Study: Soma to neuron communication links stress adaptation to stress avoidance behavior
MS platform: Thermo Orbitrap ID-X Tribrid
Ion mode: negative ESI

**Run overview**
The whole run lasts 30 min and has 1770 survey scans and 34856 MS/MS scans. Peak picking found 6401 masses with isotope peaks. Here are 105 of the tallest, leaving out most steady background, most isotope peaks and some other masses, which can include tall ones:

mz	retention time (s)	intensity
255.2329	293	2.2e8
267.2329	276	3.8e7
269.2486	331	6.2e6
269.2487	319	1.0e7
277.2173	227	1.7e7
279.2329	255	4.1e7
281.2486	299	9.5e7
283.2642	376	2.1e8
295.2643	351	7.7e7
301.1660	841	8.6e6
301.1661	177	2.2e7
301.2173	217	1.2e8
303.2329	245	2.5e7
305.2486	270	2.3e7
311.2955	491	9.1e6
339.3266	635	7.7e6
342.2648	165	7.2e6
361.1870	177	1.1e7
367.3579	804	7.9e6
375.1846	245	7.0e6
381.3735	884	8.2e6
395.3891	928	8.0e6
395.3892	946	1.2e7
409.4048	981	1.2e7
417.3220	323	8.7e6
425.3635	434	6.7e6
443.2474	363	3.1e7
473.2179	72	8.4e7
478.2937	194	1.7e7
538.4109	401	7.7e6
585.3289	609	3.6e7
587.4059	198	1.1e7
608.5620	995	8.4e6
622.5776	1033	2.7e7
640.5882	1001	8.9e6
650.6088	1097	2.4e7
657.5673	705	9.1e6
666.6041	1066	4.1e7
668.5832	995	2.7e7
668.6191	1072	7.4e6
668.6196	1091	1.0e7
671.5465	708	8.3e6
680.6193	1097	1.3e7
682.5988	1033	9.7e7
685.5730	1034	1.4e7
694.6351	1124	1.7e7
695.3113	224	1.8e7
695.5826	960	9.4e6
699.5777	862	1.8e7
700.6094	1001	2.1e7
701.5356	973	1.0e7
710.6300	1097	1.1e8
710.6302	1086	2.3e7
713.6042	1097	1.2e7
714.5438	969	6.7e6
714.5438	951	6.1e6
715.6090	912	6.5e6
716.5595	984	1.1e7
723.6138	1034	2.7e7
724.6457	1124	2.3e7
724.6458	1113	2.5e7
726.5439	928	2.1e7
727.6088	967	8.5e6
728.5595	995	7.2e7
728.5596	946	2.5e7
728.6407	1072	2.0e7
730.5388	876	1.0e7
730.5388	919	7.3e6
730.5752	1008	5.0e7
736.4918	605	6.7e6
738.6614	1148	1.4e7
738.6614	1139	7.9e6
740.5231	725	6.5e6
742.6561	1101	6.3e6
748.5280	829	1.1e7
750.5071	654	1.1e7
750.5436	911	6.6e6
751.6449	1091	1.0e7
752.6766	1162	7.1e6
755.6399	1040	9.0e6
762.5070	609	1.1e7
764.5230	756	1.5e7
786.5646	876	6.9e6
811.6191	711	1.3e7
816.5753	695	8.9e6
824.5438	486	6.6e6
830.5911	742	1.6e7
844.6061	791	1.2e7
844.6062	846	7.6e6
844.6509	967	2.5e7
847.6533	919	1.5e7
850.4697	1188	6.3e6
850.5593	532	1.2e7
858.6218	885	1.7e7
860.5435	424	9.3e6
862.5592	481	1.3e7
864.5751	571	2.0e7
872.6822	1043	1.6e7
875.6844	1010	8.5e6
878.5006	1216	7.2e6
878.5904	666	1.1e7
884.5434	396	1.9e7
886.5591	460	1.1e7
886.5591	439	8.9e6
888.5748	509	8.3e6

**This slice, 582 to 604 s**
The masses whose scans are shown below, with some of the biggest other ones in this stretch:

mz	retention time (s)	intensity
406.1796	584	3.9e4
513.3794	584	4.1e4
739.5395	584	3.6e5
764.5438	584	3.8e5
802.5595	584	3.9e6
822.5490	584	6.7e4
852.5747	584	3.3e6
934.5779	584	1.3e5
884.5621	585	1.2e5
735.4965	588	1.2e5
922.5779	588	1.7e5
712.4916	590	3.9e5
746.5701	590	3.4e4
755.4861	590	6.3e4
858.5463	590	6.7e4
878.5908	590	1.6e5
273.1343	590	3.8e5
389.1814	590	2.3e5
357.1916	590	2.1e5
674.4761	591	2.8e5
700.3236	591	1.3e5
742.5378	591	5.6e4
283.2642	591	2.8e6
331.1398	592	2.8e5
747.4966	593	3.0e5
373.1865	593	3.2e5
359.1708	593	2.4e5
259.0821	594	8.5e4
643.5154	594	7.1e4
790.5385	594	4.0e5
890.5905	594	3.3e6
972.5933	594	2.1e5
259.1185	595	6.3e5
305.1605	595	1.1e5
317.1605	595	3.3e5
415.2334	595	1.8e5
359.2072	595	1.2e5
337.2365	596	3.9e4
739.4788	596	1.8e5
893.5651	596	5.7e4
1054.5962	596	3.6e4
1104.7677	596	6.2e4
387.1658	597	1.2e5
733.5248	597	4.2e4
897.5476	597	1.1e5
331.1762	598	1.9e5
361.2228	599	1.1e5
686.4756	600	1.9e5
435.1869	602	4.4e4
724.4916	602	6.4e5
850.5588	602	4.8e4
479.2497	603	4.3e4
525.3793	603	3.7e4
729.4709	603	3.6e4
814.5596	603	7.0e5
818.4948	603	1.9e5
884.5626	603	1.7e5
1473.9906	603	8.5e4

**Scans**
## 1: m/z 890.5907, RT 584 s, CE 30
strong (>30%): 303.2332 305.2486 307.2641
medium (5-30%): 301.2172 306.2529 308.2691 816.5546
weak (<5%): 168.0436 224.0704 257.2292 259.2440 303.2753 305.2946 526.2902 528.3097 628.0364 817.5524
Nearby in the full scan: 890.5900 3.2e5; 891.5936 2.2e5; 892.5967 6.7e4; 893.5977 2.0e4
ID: Fragments are those of a phosphatidylcholine. Mass fits PC 40:7, C48H82NO8P, as [M+CH3COO]-.
Assigned peaks: 168.0436 C4H11NO4P-; 301.2172 C20H29O2-; 303.2332 C20H31O2-; 305.2486 C20H33O2-; 307.2641 C20H35O2-; 816.5546 C47H79NO8P- loss of C3H6O2

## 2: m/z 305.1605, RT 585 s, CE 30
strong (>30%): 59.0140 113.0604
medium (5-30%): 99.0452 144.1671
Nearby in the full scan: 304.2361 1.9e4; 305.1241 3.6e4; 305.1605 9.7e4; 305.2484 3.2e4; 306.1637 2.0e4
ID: The ion is C14H25O7-.
Assigned peaks: 59.0140 C2H3O2-; 99.0452 C5H7O2-; 113.0604 C6H9O2- loss of C8H16O5

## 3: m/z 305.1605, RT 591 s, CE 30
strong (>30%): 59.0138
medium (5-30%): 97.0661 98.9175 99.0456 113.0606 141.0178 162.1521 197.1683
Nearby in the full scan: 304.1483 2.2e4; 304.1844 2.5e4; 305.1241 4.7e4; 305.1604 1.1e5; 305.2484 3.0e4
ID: The ion is C14H25O7-.
Assigned peaks: 59.0138 C2H3O2-; 97.0661 C6H9O-; 99.0456 C5H7O2-; 113.0606 C6H9O2- loss of C8H16O5

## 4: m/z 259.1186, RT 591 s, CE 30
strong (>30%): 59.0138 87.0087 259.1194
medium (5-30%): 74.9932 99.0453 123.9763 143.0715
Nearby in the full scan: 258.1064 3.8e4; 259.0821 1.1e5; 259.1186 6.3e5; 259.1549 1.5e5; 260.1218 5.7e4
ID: The ion is C12H19O6-.
Assigned peaks: 59.0138 C2H3O2-; 87.0087 C3H3O3- loss of C9H16O3; 99.0453 C5H7O2- loss of C7H12O4; 143.0715 C7H11O3- loss of C5H8O3; 259.1194 C12H19O6- (precursor)

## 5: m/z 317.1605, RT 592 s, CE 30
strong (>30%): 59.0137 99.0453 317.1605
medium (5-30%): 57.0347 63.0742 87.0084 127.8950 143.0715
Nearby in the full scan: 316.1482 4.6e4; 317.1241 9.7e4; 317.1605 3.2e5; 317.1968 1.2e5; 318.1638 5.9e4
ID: The ion is C15H25O7-.
Assigned peaks: 57.0347 C3H5O-; 59.0137 C2H3O2-; 87.0084 C3H3O3-; 99.0453 C5H7O2-; 143.0715 C7H11O3- loss of C8H14O4; 317.1605 C15H25O7- (precursor)

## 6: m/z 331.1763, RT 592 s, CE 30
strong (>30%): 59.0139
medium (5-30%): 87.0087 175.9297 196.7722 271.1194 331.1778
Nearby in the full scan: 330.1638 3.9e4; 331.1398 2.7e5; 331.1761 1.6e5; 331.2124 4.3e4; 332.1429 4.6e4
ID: The ion is C16H27O7-.
Assigned peaks: 59.0139 C2H3O2-; 87.0087 C3H3O3-; 271.1194 C13H19O6- loss of C3H8O; 331.1778 C16H27O7- (precursor)

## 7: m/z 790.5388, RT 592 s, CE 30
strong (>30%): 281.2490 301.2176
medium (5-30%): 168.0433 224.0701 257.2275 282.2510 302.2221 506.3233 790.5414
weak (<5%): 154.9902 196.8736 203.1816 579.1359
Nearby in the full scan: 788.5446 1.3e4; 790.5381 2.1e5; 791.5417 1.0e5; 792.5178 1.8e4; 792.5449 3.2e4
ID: The ion is C45H77NO8P-. Likely class: Glycerophospholipids.
Assigned peaks: 168.0433 C4H11NO4P-; 224.0701 C7H15NO5P-; 257.2275 C19H29-; 281.2490 C18H33O2-; 301.2176 C20H29O2-; 790.5414 C45H77NO8P- (precursor)

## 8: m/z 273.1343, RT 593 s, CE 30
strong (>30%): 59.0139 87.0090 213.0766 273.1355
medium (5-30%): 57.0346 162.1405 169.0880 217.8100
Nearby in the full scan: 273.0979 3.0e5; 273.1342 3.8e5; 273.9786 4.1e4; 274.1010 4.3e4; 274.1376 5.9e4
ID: The ion is C13H21O6-.
Assigned peaks: 57.0346 C3H5O-; 59.0139 C2H3O2-; 87.0090 C3H3O3- loss of C10H18O3; 169.0880 C9H13O3- loss of C4H8O3; 213.0766 C10H13O5- loss of C3H8O; 273.1355 C13H21O6- (precursor)

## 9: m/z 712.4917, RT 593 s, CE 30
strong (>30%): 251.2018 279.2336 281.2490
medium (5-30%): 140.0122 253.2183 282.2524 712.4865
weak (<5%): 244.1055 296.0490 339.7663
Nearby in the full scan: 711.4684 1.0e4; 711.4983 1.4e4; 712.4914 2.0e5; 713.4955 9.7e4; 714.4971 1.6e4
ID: Fragments are those of a phosphatidylethanolamine. Mass fits PE 34:3, C39H72NO8P, as [M-H]-.
Assigned peaks: 140.0122 C2H7NO4P-; 251.2018 C16H27O2-; 279.2336 C18H31O2-; 281.2490 C18H33O2-; 712.4865 C39H71NO8P- (precursor)

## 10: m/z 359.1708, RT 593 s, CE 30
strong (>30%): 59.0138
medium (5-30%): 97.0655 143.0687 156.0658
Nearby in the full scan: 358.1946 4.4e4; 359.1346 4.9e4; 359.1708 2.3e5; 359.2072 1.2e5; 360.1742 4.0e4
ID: The ion is C17H27O8-.
Assigned peaks: 59.0138 C2H3O2-; 97.0655 C6H9O-

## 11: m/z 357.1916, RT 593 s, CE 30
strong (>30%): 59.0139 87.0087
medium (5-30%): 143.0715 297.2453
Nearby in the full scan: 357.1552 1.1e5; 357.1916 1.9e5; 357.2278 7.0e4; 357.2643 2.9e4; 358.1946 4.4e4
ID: The ion is C18H29O7-.
Assigned peaks: 59.0139 C2H3O2-; 87.0087 C3H3O3-; 143.0715 C7H11O3-

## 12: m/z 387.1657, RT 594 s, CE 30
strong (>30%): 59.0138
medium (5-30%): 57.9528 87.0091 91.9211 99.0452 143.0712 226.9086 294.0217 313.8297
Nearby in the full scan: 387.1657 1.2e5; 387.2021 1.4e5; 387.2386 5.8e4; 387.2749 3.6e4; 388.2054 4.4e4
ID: The ion is C18H27O9-.
Assigned peaks: 59.0138 C2H3O2-; 87.0091 C3H3O3-; 99.0452 C5H7O2-; 143.0712 C7H11O3-

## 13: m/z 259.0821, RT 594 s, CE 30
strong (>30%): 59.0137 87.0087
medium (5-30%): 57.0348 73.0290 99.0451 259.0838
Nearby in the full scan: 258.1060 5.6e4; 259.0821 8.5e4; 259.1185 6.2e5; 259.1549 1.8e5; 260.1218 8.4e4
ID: The ion is C11H15O7-.
Assigned peaks: 57.0348 C3H5O-; 59.0137 C2H3O2-; 73.0290 C3H5O2- loss of C8H10O5; 87.0087 C3H3O3- loss of C8H12O4; 99.0451 C5H7O2- loss of C6H8O5; 259.0838 C11H15O7- (precursor)

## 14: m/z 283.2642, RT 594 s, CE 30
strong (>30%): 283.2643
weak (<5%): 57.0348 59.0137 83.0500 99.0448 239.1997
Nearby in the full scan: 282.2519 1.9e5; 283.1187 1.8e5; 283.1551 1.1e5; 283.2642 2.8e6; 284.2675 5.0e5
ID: The ion is C18H35O2-. Likely class: Fatty Acyls. Possibly formed in the source.
Assigned peaks: 57.0348 C3H5O-; 59.0137 C2H3O2-; 83.0500 C5H7O-; 99.0448 C5H7O2- loss of C13H28; 283.2643 C18H35O2- (precursor)

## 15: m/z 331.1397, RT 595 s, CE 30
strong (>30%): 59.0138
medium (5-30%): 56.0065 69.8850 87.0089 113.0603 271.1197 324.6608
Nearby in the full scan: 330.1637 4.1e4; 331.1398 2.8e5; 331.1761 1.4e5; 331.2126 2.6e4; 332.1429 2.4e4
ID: The ion is C15H23O8-.
Assigned peaks: 59.0138 C2H3O2-; 87.0089 C3H3O3-; 113.0603 C6H9O2-; 271.1197 C13H19O6- loss of C2H4O2

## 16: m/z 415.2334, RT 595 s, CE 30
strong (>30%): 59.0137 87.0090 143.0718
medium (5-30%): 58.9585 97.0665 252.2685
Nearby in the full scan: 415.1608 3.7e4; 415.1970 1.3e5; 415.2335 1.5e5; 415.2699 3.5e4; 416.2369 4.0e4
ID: The ion is C21H35O8-.
Assigned peaks: 59.0137 C2H3O2-; 87.0090 C3H3O3-; 97.0665 C6H9O-; 143.0718 C7H11O3-

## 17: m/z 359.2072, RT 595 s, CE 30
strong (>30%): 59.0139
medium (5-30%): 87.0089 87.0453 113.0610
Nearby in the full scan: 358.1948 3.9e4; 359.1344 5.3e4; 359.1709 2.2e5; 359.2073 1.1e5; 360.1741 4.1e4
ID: The ion is C18H31O7-.
Assigned peaks: 59.0139 C2H3O2-; 87.0089 C3H3O3-; 87.0453 C4H7O2-; 113.0610 C6H9O2-

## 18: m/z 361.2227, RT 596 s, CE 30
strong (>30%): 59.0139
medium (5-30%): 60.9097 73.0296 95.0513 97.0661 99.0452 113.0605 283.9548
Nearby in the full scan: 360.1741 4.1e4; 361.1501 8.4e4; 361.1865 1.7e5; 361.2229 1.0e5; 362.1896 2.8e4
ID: The ion is C18H33O7-.
Assigned peaks: 59.0139 C2H3O2-; 73.0296 C3H5O2-; 97.0661 C6H9O-; 99.0452 C5H7O2-; 113.0605 C6H9O2-

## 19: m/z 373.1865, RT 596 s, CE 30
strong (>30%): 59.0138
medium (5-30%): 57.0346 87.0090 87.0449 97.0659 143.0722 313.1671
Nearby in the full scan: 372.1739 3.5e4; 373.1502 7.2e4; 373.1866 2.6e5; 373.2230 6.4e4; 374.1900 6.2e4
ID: The ion is C18H29O8-.
Assigned peaks: 57.0346 C3H5O-; 59.0138 C2H3O2-; 87.0090 C3H3O3-; 87.0449 C4H7O2-; 97.0659 C6H9O-; 143.0722 C7H11O3-

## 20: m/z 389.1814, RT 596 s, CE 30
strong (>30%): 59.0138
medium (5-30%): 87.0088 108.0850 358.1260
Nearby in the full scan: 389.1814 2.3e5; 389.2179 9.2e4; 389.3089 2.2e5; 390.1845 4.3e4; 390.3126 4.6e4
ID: The ion is C18H29O9-.
Assigned peaks: 59.0138 C2H3O2-; 87.0088 C3H3O3-

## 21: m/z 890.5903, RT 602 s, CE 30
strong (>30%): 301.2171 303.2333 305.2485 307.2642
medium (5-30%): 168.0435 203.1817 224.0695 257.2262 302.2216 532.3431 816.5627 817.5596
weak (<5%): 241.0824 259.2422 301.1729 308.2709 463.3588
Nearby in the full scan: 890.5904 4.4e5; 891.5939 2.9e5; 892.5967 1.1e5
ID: Ion C50H85NO10P-, likely [M+CH3COO]- of C48H82NO8P; structure open. Likely class: Glycerophospholipids.
Assigned peaks: 168.0435 C4H11NO4P-; 224.0695 C7H15NO5P-; 301.2171 C20H29O2-; 303.2333 C20H31O2-; 305.2485 C20H33O2-; 307.2642 C20H35O2-

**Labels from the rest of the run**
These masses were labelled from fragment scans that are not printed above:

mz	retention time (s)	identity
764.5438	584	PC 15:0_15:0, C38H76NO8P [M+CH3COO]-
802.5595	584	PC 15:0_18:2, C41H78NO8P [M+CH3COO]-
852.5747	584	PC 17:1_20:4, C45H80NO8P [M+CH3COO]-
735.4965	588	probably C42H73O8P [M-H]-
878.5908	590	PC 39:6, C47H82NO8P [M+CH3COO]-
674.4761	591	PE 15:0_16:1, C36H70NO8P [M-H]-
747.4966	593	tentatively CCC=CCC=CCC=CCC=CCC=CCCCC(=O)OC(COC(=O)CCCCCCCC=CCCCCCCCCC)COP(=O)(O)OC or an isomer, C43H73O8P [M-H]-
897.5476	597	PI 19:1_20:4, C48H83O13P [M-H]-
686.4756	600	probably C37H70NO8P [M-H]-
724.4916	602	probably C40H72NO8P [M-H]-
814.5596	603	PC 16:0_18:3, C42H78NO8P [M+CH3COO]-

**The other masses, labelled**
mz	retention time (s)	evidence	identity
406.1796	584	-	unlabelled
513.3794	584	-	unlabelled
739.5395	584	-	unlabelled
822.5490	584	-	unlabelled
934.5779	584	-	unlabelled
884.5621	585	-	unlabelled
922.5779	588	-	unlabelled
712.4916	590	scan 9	PE 34:3, C39H72NO8P [M-H]-
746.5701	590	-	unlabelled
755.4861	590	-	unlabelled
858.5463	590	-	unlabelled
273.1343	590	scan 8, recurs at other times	C13H21O6- (perhaps background, or a peak's tail)
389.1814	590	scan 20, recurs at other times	C18H29O9- (perhaps background, or a peak's tail)
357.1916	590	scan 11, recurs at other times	C18H29O7- (perhaps background, or a peak's tail)
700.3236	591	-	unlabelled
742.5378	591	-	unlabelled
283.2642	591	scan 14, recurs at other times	C18H35O2- (perhaps background, or a peak's tail)
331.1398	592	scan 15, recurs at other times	C15H23O8- (perhaps background, or a peak's tail)
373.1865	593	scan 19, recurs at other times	C18H29O8- (perhaps background, or a peak's tail)
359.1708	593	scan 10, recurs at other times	C17H27O8- (perhaps background, or a peak's tail)
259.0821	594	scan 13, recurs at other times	C11H15O7- (perhaps background, or a peak's tail)
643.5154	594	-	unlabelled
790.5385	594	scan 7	C45H77NO8P-
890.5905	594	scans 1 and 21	PC 40:7, C48H82NO8P [M+CH3COO]-
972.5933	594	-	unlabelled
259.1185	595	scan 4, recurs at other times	C12H19O6- (perhaps background, or a peak's tail)
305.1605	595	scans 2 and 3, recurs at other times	C14H25O7- (perhaps background, or a peak's tail)
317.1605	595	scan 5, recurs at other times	C15H25O7- (perhaps background, or a peak's tail)
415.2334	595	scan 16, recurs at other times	C21H35O8- (perhaps background, or a peak's tail)
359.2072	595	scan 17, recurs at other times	C18H31O7- (perhaps background, or a peak's tail)
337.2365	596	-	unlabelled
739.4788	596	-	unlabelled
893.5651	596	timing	probably [M+NO3]- of the molecule that gives 890.5905 (PC 40:7)
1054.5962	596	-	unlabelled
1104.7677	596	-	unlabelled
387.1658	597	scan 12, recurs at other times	C18H27O9- (perhaps background, or a peak's tail)
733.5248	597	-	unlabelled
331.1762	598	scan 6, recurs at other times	C16H27O7- (perhaps background, or a peak's tail)
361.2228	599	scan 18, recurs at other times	C18H33O7- (perhaps background, or a peak's tail)
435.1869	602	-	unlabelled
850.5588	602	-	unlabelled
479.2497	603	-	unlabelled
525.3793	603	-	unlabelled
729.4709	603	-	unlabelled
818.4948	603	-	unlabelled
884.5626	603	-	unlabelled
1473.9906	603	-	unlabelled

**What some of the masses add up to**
- At 594 s, 2 masses probably come from one molecule, PC 40:7 (C48H82NO8P): 890.5905 [M+CH3COO]- and 893.5651 [M+NO3]-.